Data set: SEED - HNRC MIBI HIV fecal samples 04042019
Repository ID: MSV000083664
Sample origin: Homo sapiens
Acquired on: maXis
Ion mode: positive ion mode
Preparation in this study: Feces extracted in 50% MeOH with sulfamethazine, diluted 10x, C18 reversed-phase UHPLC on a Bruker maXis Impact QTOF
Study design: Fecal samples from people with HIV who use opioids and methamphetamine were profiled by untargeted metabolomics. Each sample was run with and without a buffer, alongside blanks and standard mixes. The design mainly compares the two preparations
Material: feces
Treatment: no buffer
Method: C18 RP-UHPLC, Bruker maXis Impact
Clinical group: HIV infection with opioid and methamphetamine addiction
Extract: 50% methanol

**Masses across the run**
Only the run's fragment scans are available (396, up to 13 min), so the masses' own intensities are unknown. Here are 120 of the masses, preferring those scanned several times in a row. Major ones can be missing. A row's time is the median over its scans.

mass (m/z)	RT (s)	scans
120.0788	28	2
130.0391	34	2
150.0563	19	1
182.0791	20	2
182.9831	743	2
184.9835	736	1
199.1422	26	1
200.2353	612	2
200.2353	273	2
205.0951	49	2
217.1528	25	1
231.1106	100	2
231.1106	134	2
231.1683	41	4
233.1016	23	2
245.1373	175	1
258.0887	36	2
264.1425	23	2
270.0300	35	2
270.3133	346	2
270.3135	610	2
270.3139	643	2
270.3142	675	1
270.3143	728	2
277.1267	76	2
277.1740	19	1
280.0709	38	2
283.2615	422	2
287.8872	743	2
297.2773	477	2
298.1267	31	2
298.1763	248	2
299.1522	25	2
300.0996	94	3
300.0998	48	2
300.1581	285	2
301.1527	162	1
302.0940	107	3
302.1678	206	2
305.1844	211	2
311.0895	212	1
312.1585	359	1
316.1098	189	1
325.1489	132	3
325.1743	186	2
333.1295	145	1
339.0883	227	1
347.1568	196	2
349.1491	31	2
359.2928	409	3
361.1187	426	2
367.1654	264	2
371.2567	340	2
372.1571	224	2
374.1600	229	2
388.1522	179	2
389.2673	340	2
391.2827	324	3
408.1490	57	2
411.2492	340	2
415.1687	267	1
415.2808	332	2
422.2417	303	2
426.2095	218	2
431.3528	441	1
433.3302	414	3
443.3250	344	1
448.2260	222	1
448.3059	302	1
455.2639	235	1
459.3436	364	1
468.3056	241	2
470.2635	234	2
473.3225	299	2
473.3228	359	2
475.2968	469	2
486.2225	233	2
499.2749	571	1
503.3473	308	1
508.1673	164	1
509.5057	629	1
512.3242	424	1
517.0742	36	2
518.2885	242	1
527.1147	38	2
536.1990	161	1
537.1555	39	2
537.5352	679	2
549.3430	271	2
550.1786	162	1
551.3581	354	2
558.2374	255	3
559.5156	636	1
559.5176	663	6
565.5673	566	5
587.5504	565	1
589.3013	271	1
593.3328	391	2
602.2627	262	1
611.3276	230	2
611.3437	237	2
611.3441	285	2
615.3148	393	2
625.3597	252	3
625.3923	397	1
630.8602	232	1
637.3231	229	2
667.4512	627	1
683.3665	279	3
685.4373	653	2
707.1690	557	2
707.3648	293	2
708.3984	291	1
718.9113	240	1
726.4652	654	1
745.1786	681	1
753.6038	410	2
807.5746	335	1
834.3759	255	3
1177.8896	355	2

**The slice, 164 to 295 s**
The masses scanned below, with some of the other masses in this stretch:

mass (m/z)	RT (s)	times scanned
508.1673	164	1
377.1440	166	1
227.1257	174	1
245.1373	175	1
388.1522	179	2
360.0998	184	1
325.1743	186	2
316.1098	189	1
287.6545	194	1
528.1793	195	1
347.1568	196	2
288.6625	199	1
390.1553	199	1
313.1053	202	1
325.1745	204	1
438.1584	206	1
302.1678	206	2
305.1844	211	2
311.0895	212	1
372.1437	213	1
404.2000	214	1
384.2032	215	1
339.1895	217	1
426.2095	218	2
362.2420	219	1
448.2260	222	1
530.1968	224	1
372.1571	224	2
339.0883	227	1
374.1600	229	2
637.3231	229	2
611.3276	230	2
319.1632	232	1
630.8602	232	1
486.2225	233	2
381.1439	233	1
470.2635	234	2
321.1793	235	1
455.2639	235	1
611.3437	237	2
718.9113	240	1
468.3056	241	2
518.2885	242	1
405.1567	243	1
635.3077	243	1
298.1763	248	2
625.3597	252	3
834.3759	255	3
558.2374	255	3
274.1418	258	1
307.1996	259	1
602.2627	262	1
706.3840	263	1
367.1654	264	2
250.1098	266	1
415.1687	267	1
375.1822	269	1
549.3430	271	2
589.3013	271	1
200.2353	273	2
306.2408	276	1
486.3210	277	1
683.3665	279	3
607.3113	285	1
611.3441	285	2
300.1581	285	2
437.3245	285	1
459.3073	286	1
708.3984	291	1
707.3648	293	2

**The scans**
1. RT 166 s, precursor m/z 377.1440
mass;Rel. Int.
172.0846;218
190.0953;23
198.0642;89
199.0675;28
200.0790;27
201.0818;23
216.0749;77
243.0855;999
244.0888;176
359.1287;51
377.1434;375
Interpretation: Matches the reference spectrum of Riboflavin. Formula C17H20N4O6, ion [M+H]+, structure Cc1cc2nc3c(=O)[nH]c(=O)nc-3n(CC(O)C(O)C(O)CO)c2cc1C. Compound class: Organoheterocyclic compounds > Pteridines and derivatives.
Annotated peaks: 172.0846 C10H10N3+; 198.0642 C11H8N3O+ (C6H13NO5 lost); 200.0790 C11H10N3O+ (C6H11NO5 lost); 243.0855 C12H11N4O2+ (*n1c2nc(=O)[nH]c(=O)c-2nc2cc(C)c(C)cc21)

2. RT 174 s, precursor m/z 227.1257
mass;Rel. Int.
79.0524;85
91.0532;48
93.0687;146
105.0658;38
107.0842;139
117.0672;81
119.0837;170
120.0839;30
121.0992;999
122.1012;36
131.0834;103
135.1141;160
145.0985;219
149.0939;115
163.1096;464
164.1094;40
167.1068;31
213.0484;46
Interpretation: Likely formula C12H18O4 ([M+H]+, ion C12H19O4+). (p = 0.94).
Annotated peaks: 79.0524 C6H7+ (C6H12O4 lost); 91.0532 C7H7+ (C5H12O4 lost); 93.0687 C7H9+ (C5H10O4 lost); 107.0842 C8H11+ (C4H8O4 lost); 119.0837 C9H11+ (C3H8O4 lost); 121.0992 C9H13+ (C3H6O4 lost); 131.0834 C10H11+; 145.0985 C11H13+; 149.0939 C10H13O+ (C2H6O3 lost); 163.1096 C11H15O+ (CH2O2 + H2O lost)
Possible structures for C12H18O4 [M+H]+ (probability): 16% 12-hydroxyjasmonic acid, O=C(O)CC1CCC(=O)C1CC=CCCO; 10% 5-[4-(5-oxooxolan-2-yl)butyl]oxolan-2-one, O=C1CCC(CCCCC2CCC(=O)O2)O1; 3% 3-(2-oxo-1-oxaspiro[4.5]decan-4-yl)propanoic acid, O=C(O)CCC1CC(=O)OC12CCCCC2; 71% none of these

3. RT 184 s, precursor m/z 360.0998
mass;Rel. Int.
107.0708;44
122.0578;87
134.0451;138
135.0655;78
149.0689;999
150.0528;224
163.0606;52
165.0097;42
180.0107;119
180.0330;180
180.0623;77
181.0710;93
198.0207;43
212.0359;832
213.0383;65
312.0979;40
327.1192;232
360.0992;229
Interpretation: Level 3: C17H17N3O4S | [M+H]+ | Omeprazole sulfide 5-carboxylic acid or isomer | COc1ccc2[nH]c(SCc3ncc(C(=O)O)c(OC)c3C)nc2c1.
Annotated peaks: 122.0578 C7H8NO+; 134.0451 C7H6N2O+•; 149.0689 C8H9N2O+; 150.0528 C8H8NO2+; 165.0097 C7H5N2OS+ (C10H13NO3 lost); 180.0330 C8H8N2OS+•; 180.0623 C9H10NO3+ (C8H8N2OS lost); 212.0359 C9H10NO3S+ (C8H8N2O lost); 327.1192 C17H17N3O4+•; 360.0992 C17H18N3O4S+ precursor

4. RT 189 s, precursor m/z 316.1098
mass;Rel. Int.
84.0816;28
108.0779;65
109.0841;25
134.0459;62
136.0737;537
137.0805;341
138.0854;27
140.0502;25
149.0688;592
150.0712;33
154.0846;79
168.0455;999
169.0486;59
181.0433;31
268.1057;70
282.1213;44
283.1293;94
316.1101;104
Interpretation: Level 2: Omeprazole 4-desmethylthioether | C16H17N3O2S | [M+H]+ | COc1ccc2[nH]c(SCc3[nH]cc(C)c(=O)c3C)nc2c1. Compound class: Benzimidazoles.
Annotated peaks: 136.0737 C8H10NO+ (*Cc1[nH]cc(C)c(=O)c1C); 140.0502 C7H10NS+ (C9H8N2O2 lost); 149.0688 C8H9N2O+ (*c1nc2cc(OC)ccc2[nH]1); 168.0455 C8H10NOS+ (*SCc1[nH]cc(C)c(=O)c1C); 268.1057 C15H14N3O2+ (CH4S lost); 282.1213 C16H16N3O2+ (H2S lost); 316.1101 C16H18N3O2S+ precursor

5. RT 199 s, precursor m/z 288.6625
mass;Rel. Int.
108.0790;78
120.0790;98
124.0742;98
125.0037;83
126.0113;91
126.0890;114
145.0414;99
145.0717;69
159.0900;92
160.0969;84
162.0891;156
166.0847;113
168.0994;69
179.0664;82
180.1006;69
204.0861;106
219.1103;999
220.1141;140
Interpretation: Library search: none. No formula scored well.

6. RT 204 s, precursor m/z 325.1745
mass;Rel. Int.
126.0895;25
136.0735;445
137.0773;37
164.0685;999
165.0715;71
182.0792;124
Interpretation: Tentative composition C16H25N2O5+. Another ion of the same compound would help confirm this. (p = 0.58).
Annotated peaks: 136.0735 C8H10NO+ (C8H15NO4 lost); 164.0685 C9H10NO2+ (C7H15NO3 lost); 182.0792 C9H12NO3+ (C7H13NO2 lost)

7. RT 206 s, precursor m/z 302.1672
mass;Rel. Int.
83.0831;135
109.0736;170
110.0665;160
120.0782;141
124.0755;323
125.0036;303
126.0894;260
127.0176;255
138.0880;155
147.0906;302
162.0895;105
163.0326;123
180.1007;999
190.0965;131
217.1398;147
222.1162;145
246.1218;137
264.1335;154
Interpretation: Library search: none. No formula scored well.

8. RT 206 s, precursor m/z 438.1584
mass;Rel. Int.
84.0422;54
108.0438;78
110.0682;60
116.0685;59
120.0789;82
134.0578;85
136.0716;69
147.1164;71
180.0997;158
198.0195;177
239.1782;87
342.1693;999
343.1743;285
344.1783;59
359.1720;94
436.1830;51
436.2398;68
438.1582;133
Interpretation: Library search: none. No formula scored well. Small ions: 120.0789 C8H10N+, 116.0685 C5H10NO2+, 108.0438 C6H6NO+.

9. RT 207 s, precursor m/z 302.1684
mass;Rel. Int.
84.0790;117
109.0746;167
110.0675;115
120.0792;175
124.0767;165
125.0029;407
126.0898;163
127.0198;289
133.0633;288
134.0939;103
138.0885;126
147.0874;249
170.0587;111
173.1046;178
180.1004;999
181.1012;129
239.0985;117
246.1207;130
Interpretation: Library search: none. No formula scored well. Small ions: 120.0792 C8H10N+, 109.0746 C6H9N2+, 84.0790 C5H10N+.

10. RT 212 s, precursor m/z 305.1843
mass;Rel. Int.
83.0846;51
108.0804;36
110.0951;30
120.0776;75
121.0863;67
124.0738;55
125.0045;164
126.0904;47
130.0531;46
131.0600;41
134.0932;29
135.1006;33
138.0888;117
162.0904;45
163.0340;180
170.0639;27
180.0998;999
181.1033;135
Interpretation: Ion formula C17H25N2O3+; adduct and structure open. A better scan would help confirm this. (p = 0.94).
Annotated peaks: 83.0846 C6H11+; 124.0738 C7H10NO+ (C10H15NO2 lost); 126.0904 C7H12NO+ (C10H13NO2 lost); 138.0888 C8H12NO+ (C9H13NO2 lost); 162.0904 C10H12NO+ (C7H13NO2 lost); 180.0998 C10H14NO2+ (C7H11NO lost)

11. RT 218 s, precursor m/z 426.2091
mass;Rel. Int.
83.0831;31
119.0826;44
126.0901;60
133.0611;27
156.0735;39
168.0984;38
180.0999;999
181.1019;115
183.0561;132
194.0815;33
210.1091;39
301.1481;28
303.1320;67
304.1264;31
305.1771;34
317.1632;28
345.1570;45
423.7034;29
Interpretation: Tentative composition C22H28N5O4+. A better scan would help confirm this. (p = 0.69).
Annotated peaks: 126.0901 C7H12NO+; 180.0999 C10H14NO2+; 303.1320 C16H19N2O4+ (C6H9N3 lost)

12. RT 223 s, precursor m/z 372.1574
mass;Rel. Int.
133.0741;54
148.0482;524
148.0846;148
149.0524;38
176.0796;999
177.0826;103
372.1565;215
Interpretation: C19H22ClN5O, seen as [M+H]+. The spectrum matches Trazodone, O=c1n(CCCN2CCN(c3cccc(Cl)c3)CC2)nc2ccccn12 (MSI level 2).
Annotated peaks: 133.0741 C8H9N2+; 148.0482 C7H6N3O+ (*Cn1nc2ccccn2c1=O); 148.0846 C8H10N3+; 176.0796 C9H10N3O+ (*CCCn1nc2ccccn2c1=O); 372.1565 C19H23ClN5O+ precursor

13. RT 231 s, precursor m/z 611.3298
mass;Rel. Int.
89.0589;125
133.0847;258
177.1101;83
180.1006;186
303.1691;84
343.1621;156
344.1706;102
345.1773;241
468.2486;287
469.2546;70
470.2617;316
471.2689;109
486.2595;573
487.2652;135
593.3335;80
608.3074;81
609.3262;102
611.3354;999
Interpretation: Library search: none. No formula scored well. Small ions: 133.0847 C6H13O3+, 89.0589 C4H9O2+.

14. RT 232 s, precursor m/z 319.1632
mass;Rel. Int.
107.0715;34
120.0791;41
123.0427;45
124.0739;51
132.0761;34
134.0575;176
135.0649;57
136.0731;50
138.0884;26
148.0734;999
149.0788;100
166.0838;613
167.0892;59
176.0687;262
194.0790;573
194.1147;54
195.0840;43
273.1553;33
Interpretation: Likely formula C17H22N2O4 ([M+H]+, ion C17H23N2O4+). (p = 0.87).
Annotated peaks: 120.0791 C8H10N+ (C9H13NO4 lost); 123.0427 C7H7O2+ (C10H16N2O2 lost); 124.0739 C7H10NO+ (C10H13NO3 lost); 134.0575 C8H8NO+ (C9H15NO3 lost); 136.0731 C8H10NO+ (C9H13NO3 lost); 148.0734 C9H10NO+ (C8H13NO3 lost); 166.0838 C9H12NO2+ (C8H11NO2 lost); 176.0687 C10H10NO2+ (C7H13NO2 lost); 194.0790 C10H12NO3+ (C7H11NO lost); 194.1147 C11H16NO2+ (C6H7NO2 lost)

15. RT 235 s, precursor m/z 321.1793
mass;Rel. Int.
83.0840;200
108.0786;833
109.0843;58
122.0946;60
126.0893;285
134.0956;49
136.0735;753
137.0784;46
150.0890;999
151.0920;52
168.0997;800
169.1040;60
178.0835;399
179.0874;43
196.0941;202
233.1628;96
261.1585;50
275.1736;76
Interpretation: Ion formula C17H25N2O4+; adduct and structure open. (p = 1.00).
Annotated peaks: 83.0840 C6H11+; 108.0786 C7H10N+; 122.0946 C8H12N+ (C9H13NO4 lost); 126.0893 C7H12NO+ (C10H13NO3 lost); 134.0956 C9H12N+ (C8H13NO4 lost); 136.0735 C8H10NO+ (C9H15NO3 lost); 150.0890 C9H12NO+ (C8H13NO3 lost); 168.0997 C9H14NO2+ (C8H11NO2 lost); 178.0835 C10H12NO2+ (C7H13NO2 lost); 196.0941 C10H14NO3+ (C7H11NO lost); 233.1628 C14H21N2O+ (C3H4O3 lost); 275.1736 C16H23N2O2+ (CH2O2 lost)

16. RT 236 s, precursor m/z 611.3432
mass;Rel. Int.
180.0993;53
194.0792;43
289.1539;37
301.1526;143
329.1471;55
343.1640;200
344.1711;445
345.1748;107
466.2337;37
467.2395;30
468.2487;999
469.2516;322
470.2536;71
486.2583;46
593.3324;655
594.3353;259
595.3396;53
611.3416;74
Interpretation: Likely formula C33H46N4O7 ([M+H]+, ion C33H47N4O7+). (p = 0.99). Likely class: Tetrapyrroles and derivatives.
Annotated peaks: 180.0993 C10H14NO2+; 194.0792 C10H12NO3+; 301.1526 C17H21N2O3+; 329.1471 C18H21N2O4+; 343.1640 C24H23O2+; 344.1711 C22H22N3O+; 468.2487 C31H34NO3+; 486.2583 C31H36NO4+; 611.3416 C33H47N4O7+ precursor
Possible structures for C33H46N4O7 [M+H]+ (probability): 6% CCC1C(C=C2NC(Cc3[nH]c(CC4NC(=O)C(C(C)O)=C4C)c(C)c3CCC(=O)O)=C(CCC(=O)O)C2C)NC(=O)C1C; 6% CC=C1C(O)NC(Cc2[nH]c(C=c3[nH]c(=C(O)C4NC(=O)C(C)C4CC)c(C)c3CCC(=O)O)c(CCC(=O)O)c2C)C1C; 88% none of these

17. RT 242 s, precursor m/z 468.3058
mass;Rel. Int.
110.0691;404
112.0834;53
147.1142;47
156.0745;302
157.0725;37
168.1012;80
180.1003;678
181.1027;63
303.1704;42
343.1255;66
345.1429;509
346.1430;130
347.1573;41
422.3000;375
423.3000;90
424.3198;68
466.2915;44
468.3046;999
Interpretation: Tentative composition C24H42N3O6+. (p = 0.52).
Annotated peaks: 110.0691 C5H8N3+; 147.1142 C11H15+; 156.0745 C6H10N3O2+; 180.1003 C10H14NO2+; 468.3046 C24H42N3O6+ precursor

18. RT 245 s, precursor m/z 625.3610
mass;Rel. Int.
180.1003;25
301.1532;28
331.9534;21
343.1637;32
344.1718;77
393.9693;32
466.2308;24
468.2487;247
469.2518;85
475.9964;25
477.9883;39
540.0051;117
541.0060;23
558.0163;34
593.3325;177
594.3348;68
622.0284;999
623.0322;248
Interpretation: Tentative composition C34H49N4O7+. A better scan would help confirm this. Much of the strong signal is not assigned to this ion.

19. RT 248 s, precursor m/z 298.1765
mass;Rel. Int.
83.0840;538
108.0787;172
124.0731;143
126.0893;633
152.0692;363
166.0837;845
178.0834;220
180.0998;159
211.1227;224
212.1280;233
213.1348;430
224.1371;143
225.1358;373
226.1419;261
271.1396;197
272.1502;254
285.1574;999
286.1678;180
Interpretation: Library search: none. No formula scored well. Small ions: 152.0692 C8H10NO2+, 83.0840 C6H11+.

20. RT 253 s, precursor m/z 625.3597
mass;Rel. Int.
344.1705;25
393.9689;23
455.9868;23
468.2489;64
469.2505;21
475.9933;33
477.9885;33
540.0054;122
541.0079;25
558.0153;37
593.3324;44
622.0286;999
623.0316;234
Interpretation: Ion formula C34H49N4O7+; adduct and structure open. A better scan would help confirm this. Much of the strong signal is not assigned to this ion.

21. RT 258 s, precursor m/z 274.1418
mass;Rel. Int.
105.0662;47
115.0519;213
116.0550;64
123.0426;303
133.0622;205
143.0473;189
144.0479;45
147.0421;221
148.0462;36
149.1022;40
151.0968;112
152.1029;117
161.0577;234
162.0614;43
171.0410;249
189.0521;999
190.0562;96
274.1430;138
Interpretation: [M+H]+ of C16H19NO3; best candidate, uncertain: O=C(C=CC=Cc1ccc(O)c(O)c1)N1CCCCC1. (p = 0.65).
Annotated peaks: 115.0519 C9H7+ (C7H13NO3 lost); 123.0426 C7H7O2+ (C9H13NO lost); 133.0622 C9H9O+ (C7H11NO2 lost); 143.0473 C10H7O+ (C6H13NO2 lost); 147.0421 C9H7O2+ (C7H13NO lost); 151.0968 C9H13NO+•; 161.0577 C10H9O2+ (C6H11NO lost); 171.0410 C11H7O2+ (C5H13NO lost); 189.0521 C11H9O3+ (C5H11N lost); 274.1430 C16H20NO3+ precursor
Possible structures for C16H19NO3 [M+H]+ (probability): 65% O=C(C=CC=Cc1ccc(O)c(O)c1)N1CCCCC1; 3% O=C(C=CC=Cc1cccc(O)c1O)N1CCCCC1 (in silico); 32% none of these

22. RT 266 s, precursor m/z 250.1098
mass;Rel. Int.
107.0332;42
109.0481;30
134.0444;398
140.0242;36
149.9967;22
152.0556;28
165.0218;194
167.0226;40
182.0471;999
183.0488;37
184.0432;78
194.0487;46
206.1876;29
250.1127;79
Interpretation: Likely formula C11H15N5S ([M+H]+, ion C11H16N5S+). (p = 0.98). Likely class: Imidazopyrimidines.
Annotated peaks: 107.0332 C4H3N4+ (C7H13NS lost); 134.0444 C5H4N5+ (C6H12S lost); 165.0218 C6H5N4S+ (C5H11N lost); 182.0471 C6H8N5S+ (C5H8 lost)
Possible structures for C11H15N5S [M+H]+ (probability): 34% N-(3-methylbut-2-enyl)-2-methylsulfanyl-7H-purin-6-amine, CSc1nc(NCC=C(C)C)c2[nH]cnc2n1; 66% none of these

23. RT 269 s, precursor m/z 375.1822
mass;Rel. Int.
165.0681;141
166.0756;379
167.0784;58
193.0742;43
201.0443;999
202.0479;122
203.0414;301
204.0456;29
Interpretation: [M+H]+ of Hydroxyzine (C21H27ClN2O2); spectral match. OCCOCCN1CCN(C(c2ccccc2)c2ccc(Cl)cc2)CC1.
Annotated peaks: 165.0681 C13H9+; 166.0756 C13H10+•; 193.0742 C13H9N2+; 201.0443 C13H10Cl+ (*C(c1ccccc1)c1ccc(Cl)cc1)

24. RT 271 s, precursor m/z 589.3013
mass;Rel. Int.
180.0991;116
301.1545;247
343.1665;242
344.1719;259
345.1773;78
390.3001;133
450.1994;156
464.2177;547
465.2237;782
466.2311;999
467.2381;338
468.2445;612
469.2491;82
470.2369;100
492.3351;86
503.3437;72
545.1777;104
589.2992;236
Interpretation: Likely formula C33H40N4O6 ([M+H]+, ion C33H41N4O6+). (p = 0.93). Likely class: Tetrapyrroles and derivatives.
Annotated peaks: 180.0991 C10H14NO2+; 301.1545 C22H21O+; 343.1665 C24H23O2+; 344.1719 C22H22N3O+; 390.3001 C27H38N2+•; 464.2177 C31H30NO3+; 465.2237 C28H33O6+ (C5H8N4 lost); 468.2445 C26H34N3O5+ (C7H7NO lost); 470.2369 C29H32N3O3+ (C4H9NO3 lost)

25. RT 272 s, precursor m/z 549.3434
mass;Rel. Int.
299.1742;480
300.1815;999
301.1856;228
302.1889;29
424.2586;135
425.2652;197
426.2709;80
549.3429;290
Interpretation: Likely formula C32H44N4O4 ([M+H]+, ion C32H45N4O4+). (p = 0.88). Likely class: Tetrapyrroles and derivatives. A better scan would help confirm this.
Annotated peaks: 299.1742 C23H23+; 300.1815 C18H24N2O2+•; 424.2586 C30H34NO+; 425.2652 C27H37O4+ (C5H8N4 lost); 549.3429 C32H45N4O4+ precursor

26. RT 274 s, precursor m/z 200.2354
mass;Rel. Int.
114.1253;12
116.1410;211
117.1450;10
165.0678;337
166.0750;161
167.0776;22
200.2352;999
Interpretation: Ion formula C13H30N+; adduct and structure open. A better scan would help confirm this.

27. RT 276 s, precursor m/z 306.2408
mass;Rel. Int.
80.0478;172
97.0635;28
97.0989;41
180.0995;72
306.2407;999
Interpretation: Ion formula C19H32NO2+; adduct and structure open. (p = 0.99).
Annotated peaks: 80.0478 C5H6N+; 97.0635 C6H9O+; 180.0995 C10H14NO2+ (C9H18 lost); 306.2407 C19H32NO2+ precursor

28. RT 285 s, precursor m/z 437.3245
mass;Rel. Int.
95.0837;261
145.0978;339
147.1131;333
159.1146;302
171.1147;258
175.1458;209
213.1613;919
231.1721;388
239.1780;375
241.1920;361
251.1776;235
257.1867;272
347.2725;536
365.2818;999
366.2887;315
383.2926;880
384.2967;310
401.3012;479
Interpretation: Likely formula C26H44O5 ([M+H]+, ion C26H45O5+). (p = 0.75). Likely class: Steroids and steroid derivatives.
Annotated peaks: 95.0837 C7H11+; 159.1146 C12H15+; 171.1147 C13H15+; 175.1458 C13H19+; 213.1613 C16H21+; 231.1721 C16H23O+; 239.1780 C18H23+; 365.2818 C26H37O+; 366.2887 C26H38O+•; 401.3012 C26H41O3+ (2 H2O lost)

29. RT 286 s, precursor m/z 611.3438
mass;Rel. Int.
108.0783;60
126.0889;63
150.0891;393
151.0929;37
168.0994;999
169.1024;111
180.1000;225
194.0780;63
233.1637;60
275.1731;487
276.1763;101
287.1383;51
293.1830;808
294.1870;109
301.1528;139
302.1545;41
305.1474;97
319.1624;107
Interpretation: Tentative composition C33H47N4O7+. (p = 0.85). Likely class: Tetrapyrroles and derivatives.
Annotated peaks: 150.0891 C9H12NO+; 168.0994 C9H14NO2+; 180.1000 C10H14NO2+; 194.0780 C10H12NO3+; 275.1731 C16H23N2O2+; 293.1830 C16H25N2O3+; 301.1528 C17H21N2O3+; 305.1474 C16H21N2O4+; 319.1624 C17H23N2O4+

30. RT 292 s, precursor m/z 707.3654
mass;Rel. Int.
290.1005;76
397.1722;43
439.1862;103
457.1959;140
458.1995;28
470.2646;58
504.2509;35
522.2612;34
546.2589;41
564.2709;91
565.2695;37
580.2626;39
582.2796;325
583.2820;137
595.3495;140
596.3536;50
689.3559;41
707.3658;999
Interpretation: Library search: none. Formula candidates: C43H51N2O7+ 0.47.

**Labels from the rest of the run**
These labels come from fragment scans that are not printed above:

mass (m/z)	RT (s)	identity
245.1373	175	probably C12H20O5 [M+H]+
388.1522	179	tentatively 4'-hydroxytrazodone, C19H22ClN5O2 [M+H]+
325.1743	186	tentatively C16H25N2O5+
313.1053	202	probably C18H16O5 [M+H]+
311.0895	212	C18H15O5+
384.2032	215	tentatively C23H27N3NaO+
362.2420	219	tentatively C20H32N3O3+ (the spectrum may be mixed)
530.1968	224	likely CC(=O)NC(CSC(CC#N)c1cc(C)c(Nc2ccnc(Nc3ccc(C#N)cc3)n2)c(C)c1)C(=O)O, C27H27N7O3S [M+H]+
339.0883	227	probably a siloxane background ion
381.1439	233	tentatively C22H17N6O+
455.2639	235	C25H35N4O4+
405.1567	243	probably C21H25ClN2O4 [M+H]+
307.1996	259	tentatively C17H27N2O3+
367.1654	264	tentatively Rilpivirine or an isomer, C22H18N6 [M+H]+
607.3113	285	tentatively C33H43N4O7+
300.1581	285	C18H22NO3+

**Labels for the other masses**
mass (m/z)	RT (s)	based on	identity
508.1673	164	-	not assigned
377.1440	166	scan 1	putatively Riboflavin, C17H20N4O6 [M+H]+
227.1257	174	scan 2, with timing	probably [M+H-H2O]+ of the molecule that gives 245.1373 (C12H20O5)
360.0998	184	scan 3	tentatively Omeprazole sulfide 5-carboxylic acid or an isomer, C17H17N3O4S [M+H]+
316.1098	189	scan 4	putatively Omeprazole 4-desmethylthioether, C16H17N3O2S [M+H]+
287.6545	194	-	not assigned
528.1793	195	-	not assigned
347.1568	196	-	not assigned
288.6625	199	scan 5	not assigned
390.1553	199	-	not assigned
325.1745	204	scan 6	tentatively C16H25N2O5+
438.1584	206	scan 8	not assigned
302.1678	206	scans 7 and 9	not assigned
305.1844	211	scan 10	probably C17H25N2O3+
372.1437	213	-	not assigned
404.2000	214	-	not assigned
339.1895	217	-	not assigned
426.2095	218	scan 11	tentatively C22H28N5O4+
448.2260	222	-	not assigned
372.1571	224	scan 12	putatively Trazodone, C19H22ClN5O [M+H]+
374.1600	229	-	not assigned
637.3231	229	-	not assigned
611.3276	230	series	probably an ethoxylated polymer, in a series with steps of C2H4O
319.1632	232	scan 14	probably C17H22N2O4 [M+H]+
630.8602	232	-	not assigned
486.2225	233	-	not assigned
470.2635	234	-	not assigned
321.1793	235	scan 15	C17H25N2O4+
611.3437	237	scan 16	probably C33H46N4O7 [M+H]+
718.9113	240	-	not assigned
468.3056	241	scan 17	tentatively C24H42N3O6+
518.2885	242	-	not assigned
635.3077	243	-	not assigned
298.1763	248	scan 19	not assigned
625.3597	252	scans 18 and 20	tentatively C34H49N4O7+ (the spectrum may be mixed)
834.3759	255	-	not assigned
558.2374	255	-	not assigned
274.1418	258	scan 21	tentatively O=C(C=CC=Cc1ccc(O)c(O)c1)N1CCCCC1, C16H19NO3 [M+H]+
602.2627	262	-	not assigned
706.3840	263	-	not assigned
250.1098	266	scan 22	probably C11H15N5S [M+H]+
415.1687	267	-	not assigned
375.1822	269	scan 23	putatively Hydroxyzine, C21H27ClN2O2 [M+H]+
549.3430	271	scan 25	probably C32H44N4O4 [M+H]+
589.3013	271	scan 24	probably C33H40N4O6 [M+H]+
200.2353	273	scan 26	probably C13H30N+
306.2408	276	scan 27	C19H32NO2+
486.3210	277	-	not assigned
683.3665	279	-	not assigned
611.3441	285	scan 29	tentatively C33H47N4O7+
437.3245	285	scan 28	probably C26H44O5 [M+H]+
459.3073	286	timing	probably [M+Na]+ of the molecule that gives 437.3245 (C26H44O5)
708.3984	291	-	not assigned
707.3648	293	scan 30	not assigned

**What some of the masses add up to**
- At 175 s, 2 masses probably come from one molecule, C12H20O5: 245.1373 [M+H]+ and 227.1257 [M+H-H2O]+.
- At 285 s, 2 masses probably come from one molecule, C26H44O5: 437.3245 [M+H]+ and 459.3073 [M+Na]+.